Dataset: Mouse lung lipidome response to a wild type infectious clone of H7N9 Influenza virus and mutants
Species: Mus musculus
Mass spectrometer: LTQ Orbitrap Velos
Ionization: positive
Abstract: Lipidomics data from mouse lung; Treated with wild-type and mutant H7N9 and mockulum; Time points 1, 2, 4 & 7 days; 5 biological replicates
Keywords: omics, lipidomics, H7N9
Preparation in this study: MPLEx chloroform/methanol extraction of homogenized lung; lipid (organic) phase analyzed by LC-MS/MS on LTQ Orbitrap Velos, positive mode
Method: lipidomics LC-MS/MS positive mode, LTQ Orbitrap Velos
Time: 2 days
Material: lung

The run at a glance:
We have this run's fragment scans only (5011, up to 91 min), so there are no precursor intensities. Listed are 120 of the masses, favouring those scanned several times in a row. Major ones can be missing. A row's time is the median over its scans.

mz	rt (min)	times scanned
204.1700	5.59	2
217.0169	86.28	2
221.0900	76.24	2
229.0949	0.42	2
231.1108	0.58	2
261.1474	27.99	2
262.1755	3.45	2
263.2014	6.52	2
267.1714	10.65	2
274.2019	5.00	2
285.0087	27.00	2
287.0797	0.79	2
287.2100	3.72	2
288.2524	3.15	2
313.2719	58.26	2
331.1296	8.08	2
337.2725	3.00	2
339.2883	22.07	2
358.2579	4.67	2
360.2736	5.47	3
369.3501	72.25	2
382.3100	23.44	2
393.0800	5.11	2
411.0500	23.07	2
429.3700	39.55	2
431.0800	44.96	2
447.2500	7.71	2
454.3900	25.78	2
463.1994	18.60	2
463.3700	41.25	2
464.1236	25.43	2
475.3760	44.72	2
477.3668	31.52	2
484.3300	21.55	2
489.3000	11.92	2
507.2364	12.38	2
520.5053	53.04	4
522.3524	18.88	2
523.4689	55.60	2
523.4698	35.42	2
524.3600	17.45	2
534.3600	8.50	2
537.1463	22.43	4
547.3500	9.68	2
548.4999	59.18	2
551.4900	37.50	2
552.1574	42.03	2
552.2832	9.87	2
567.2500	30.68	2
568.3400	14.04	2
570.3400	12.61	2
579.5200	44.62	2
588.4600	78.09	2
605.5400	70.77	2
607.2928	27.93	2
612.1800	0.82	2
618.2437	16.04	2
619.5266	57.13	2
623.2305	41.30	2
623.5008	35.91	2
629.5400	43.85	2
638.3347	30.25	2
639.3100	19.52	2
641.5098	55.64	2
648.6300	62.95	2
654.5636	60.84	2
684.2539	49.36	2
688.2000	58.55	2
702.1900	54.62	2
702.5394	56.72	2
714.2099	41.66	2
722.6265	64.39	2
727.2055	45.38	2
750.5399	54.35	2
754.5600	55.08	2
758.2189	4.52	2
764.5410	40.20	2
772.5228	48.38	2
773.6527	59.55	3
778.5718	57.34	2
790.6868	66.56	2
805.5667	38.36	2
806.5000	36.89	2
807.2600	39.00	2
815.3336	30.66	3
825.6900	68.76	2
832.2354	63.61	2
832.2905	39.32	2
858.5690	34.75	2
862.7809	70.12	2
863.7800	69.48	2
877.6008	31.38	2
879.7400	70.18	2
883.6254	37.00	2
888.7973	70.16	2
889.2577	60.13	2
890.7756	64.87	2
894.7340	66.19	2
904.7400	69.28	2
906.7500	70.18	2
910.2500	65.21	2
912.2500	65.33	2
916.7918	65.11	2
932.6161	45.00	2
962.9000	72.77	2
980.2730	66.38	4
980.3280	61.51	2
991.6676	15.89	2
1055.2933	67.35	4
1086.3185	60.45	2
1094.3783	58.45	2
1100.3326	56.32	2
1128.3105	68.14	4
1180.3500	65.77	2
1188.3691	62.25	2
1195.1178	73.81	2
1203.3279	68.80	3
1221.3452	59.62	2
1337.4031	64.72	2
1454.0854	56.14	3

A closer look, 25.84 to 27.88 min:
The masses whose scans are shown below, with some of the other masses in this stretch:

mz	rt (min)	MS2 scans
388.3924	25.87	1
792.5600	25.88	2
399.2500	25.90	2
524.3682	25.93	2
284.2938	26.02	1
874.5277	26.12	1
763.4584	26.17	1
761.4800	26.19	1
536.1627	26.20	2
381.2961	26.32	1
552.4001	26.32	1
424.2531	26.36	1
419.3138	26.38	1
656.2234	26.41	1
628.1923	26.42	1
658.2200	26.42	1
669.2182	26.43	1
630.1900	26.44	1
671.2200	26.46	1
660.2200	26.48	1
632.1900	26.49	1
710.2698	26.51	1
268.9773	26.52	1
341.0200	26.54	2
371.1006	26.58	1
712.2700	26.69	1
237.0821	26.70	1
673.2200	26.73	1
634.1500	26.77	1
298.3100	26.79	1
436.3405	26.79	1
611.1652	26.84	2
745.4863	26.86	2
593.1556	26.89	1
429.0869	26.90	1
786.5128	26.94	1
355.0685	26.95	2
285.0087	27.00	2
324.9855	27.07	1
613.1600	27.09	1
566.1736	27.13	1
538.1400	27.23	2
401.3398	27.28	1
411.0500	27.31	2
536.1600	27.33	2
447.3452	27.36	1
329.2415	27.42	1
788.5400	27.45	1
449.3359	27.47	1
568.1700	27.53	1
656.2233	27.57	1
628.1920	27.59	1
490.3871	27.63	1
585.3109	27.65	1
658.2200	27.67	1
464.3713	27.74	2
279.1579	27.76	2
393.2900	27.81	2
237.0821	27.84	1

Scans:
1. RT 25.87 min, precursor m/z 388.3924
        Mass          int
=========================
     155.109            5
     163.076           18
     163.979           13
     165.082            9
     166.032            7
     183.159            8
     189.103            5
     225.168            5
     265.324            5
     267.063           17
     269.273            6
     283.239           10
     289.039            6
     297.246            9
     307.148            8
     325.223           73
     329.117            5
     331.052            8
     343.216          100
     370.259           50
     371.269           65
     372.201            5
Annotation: Tentative composition C27H50N+. This scan alone may not settle the call.

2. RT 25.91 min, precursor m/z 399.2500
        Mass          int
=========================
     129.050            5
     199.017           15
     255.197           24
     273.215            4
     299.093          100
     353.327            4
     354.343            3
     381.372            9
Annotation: Composition C18H40O7P+; not identified further. This scan alone may not settle the call. Some main peaks are unassigned, so the spectrum may be mixed.

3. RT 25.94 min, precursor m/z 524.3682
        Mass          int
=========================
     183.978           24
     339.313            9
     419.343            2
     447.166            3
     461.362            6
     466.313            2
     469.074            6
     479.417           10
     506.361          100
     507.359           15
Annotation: Tentative composition C26H55NO7P+.
Peak formulas, by exact mass: 506.361 C26H53NO6P+ (H2O lost)

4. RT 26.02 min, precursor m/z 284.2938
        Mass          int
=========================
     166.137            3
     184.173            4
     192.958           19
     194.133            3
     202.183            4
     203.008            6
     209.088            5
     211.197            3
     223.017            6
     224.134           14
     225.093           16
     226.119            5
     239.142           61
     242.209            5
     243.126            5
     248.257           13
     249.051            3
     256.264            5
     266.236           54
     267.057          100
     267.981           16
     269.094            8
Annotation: Tentative composition C18H38NO+. Some main peaks are unassigned, so the spectrum may be mixed.

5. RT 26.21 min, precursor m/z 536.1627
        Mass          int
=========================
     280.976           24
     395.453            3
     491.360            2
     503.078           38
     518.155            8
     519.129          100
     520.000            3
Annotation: Reads as siloxane background ion. This scan alone may not settle the call.

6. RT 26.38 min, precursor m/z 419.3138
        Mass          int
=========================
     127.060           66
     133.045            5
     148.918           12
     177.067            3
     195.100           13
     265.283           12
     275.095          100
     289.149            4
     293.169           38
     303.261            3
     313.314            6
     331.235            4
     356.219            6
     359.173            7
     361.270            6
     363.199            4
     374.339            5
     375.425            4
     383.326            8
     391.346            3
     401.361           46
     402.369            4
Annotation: Tentative composition C26H43O4+. This scan alone may not settle the call. Some main peaks are unassigned, so the spectrum may be mixed.

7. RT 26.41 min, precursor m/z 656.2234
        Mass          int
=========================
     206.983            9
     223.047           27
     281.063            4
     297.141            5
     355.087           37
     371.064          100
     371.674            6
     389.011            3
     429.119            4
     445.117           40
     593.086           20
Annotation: Reads as siloxane background ion. This scan alone may not settle the call.

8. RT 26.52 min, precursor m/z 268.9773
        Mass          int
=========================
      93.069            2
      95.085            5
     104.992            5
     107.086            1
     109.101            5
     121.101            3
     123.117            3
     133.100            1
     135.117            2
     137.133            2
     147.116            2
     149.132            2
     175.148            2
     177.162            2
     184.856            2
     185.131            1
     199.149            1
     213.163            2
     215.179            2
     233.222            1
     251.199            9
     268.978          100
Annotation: No formula scored well. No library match.

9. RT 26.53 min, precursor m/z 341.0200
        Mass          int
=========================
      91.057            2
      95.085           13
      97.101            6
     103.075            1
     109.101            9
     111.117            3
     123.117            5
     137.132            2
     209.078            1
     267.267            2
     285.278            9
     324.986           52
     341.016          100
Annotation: Fragments with one fitting formula: 123.117 C9H15+, 111.117 C8H15+, 109.101 C8H13+, 97.101 C7H13+, 95.085 C7H11+. No formula scored well. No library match.

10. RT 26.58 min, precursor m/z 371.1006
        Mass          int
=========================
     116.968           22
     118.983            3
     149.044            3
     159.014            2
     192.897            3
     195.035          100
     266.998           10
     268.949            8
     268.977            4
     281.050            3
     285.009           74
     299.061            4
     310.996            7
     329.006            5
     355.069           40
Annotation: Reads as siloxane background ion.

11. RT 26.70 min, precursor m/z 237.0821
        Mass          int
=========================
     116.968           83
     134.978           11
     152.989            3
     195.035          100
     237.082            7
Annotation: Reads as inorganic or metal-containing ion.

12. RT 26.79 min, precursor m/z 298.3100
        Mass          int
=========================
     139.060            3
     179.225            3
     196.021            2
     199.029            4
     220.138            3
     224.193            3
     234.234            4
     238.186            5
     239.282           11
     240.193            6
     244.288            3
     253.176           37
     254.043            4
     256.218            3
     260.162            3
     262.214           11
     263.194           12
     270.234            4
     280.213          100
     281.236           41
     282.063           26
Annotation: Tentative composition C19H40NO+. This scan alone may not settle the call. Some main peaks are unassigned, so the spectrum may be mixed.

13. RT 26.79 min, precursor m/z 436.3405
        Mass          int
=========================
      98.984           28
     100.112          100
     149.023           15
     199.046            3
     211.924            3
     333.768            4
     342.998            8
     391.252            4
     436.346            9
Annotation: Fragments with one fitting formula: 100.112 C6H14N+. Ranked ion formulas (unconfirmed): C26H46NO4+, score 0.34. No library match.

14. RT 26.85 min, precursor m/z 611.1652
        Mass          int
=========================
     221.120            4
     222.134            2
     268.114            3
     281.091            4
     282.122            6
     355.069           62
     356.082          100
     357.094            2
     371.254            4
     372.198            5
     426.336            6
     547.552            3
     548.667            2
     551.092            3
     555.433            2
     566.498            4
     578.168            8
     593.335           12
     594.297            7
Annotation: Reads as siloxane background ion. This scan alone may not settle the call.

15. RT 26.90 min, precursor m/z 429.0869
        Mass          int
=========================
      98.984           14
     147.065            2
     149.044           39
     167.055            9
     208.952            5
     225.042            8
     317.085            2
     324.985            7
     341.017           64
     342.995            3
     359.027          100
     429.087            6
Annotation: Reads as siloxane background ion.

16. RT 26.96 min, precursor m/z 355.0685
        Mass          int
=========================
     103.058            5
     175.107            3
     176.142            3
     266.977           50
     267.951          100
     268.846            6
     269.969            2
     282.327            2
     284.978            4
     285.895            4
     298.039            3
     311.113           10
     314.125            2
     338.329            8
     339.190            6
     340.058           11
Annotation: Reads as siloxane background ion. This scan alone may not settle the call.

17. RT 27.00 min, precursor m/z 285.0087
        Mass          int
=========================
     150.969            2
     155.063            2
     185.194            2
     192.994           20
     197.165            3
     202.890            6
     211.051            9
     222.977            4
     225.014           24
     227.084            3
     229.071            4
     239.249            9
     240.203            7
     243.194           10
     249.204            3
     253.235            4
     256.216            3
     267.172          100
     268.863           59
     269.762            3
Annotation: Reads as inorganic or metal-containing ion. This scan alone may not settle the call.

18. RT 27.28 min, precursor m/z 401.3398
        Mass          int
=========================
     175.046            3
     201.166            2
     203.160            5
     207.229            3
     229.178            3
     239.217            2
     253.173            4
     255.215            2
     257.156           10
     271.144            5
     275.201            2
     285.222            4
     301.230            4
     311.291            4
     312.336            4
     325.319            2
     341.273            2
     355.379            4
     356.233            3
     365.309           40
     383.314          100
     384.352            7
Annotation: Tentative composition C27H45O2+. This scan alone may not settle the call. Some main peaks are unassigned, so the spectrum may be mixed.

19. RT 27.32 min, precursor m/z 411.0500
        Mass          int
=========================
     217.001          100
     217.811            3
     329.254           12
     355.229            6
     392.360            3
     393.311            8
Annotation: Ranked ion formulas (unconfirmed): C13H19N2O9S2+, score 0.11. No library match.

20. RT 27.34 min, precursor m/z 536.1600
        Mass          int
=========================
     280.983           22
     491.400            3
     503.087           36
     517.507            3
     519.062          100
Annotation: Reads as siloxane background ion. This scan alone may not settle the call.

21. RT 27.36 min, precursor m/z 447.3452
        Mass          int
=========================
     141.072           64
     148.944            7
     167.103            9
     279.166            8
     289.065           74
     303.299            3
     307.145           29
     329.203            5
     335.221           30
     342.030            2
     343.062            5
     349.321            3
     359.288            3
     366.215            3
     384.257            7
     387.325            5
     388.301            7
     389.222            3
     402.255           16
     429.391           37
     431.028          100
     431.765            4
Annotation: Tentative composition C28H47O4+. Some main peaks are unassigned, so the spectrum may be mixed.

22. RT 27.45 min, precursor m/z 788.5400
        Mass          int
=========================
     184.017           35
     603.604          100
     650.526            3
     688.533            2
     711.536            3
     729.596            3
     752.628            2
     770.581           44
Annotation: Ion C42H79NO10P+, likely [M+NH4]+ of C42H75O10P; structure open. Likely class: Glycerophospholipids.
Peak formulas, by exact mass: 603.604 C41H79O2+

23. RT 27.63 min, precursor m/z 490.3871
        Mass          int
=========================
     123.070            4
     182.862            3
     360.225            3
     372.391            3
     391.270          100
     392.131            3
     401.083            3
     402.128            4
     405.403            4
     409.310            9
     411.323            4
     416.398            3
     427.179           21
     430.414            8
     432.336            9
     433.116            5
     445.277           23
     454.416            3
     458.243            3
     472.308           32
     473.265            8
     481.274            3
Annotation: Tentative composition C30H52NO4+.
Peak formulas, by exact mass: 391.270 C23H37NO4+•; 409.310 C28H41O2+
Structure candidates for C30H48O4 [M+NH4]+, most likely first: Hederagenin, CC1(C)CCC2(C(=O)O)CCC3(C)C(=CCC4C5(C)CCC(O)C(C)(CO)C5CCC43C)C2C1 (0.09); Maslinic acid, CC1(C)CCC2(C(=O)O)CCC3(C)C(=CCC4C5(C)CC(O)C(O)C(C)(C)C5CCC43C)C2C1 (0.03); Corosolic acid, CC1CCC2(C(=O)O)CCC3(C)C(=CCC4C5(C)CC(O)C(O)C(C)(C)C5CCC43C)C2C1C (0.03); none of these (0.85)

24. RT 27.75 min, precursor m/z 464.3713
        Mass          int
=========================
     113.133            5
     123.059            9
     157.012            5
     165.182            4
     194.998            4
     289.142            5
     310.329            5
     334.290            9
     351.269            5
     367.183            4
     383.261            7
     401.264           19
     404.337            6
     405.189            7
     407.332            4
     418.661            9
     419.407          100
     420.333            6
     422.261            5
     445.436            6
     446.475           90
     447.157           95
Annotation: Tentative composition C28H50NO4+. This scan alone may not settle the call. Some main peaks are unassigned, so the spectrum may be mixed.

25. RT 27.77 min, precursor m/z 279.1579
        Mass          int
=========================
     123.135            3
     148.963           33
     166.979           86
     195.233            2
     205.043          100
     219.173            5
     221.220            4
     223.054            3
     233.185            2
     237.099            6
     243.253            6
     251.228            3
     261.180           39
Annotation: Composition C16H23O4+; not identified further. This scan alone may not settle the call. Some main peaks are unassigned, so the spectrum may be mixed.

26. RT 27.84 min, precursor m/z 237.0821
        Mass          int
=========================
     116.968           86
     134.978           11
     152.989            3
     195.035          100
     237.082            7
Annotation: Reads as inorganic or metal-containing ion.

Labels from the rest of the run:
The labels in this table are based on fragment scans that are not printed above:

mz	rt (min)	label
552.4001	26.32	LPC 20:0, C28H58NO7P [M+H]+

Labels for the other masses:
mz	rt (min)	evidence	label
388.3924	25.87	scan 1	tentatively C27H50N+
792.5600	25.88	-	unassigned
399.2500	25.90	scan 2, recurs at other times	probably C18H40O7P+ (the spectrum may be mixed) (perhaps background, or a peak's tail)
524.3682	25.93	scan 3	tentatively C26H55NO7P+
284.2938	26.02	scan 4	tentatively C18H38NO+ (the spectrum may be mixed)
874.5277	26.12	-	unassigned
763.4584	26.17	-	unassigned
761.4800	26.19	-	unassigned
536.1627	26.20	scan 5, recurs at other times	probably a siloxane background ion (perhaps background, or a peak's tail)
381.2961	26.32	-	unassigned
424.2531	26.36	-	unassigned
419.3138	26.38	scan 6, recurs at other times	tentatively C26H43O4+ (the spectrum may be mixed) (perhaps background, or a peak's tail)
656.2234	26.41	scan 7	probably a siloxane background ion
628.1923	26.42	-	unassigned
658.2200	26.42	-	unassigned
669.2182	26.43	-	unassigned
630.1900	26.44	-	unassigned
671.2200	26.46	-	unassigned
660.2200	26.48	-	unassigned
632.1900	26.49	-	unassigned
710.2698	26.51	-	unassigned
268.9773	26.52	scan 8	unassigned
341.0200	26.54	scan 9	unassigned
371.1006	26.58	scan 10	probably a siloxane background ion
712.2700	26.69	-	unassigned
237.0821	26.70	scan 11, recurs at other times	probably an inorganic or metal-containing ion (perhaps background, or a peak's tail)
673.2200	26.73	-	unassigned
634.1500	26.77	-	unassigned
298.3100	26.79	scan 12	tentatively C19H40NO+ (the spectrum may be mixed)
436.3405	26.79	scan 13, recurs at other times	unassigned (perhaps background, or a peak's tail)
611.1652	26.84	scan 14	probably a siloxane background ion
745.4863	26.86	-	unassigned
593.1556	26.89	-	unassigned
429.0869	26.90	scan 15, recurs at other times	probably a siloxane background ion (perhaps background, or a peak's tail)
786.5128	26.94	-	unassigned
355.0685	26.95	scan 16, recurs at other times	probably a siloxane background ion (perhaps background, or a peak's tail)
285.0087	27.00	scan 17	probably an inorganic or metal-containing ion
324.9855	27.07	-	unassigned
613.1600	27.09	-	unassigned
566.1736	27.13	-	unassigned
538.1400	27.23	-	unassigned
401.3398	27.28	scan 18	tentatively C27H45O2+ (the spectrum may be mixed)
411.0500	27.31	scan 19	unassigned
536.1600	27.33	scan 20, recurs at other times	probably a siloxane background ion (perhaps background, or a peak's tail)
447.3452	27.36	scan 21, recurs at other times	tentatively C28H47O4+ (the spectrum may be mixed) (perhaps background, or a peak's tail)
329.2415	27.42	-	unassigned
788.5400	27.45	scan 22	probably C42H75O10P [M+NH4]+
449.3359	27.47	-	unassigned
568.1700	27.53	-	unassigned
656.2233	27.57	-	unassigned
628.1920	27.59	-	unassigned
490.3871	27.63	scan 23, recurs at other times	tentatively C30H52NO4+ (perhaps background, or a peak's tail)
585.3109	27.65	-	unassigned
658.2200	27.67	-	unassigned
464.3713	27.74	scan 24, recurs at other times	tentatively C28H50NO4+ (the spectrum may be mixed) (perhaps background, or a peak's tail)
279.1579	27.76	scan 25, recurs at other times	probably C16H23O4+ (the spectrum may be mixed) (perhaps background, or a peak's tail)
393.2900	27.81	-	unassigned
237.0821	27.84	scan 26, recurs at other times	probably an inorganic or metal-containing ion (perhaps background, or a peak's tail)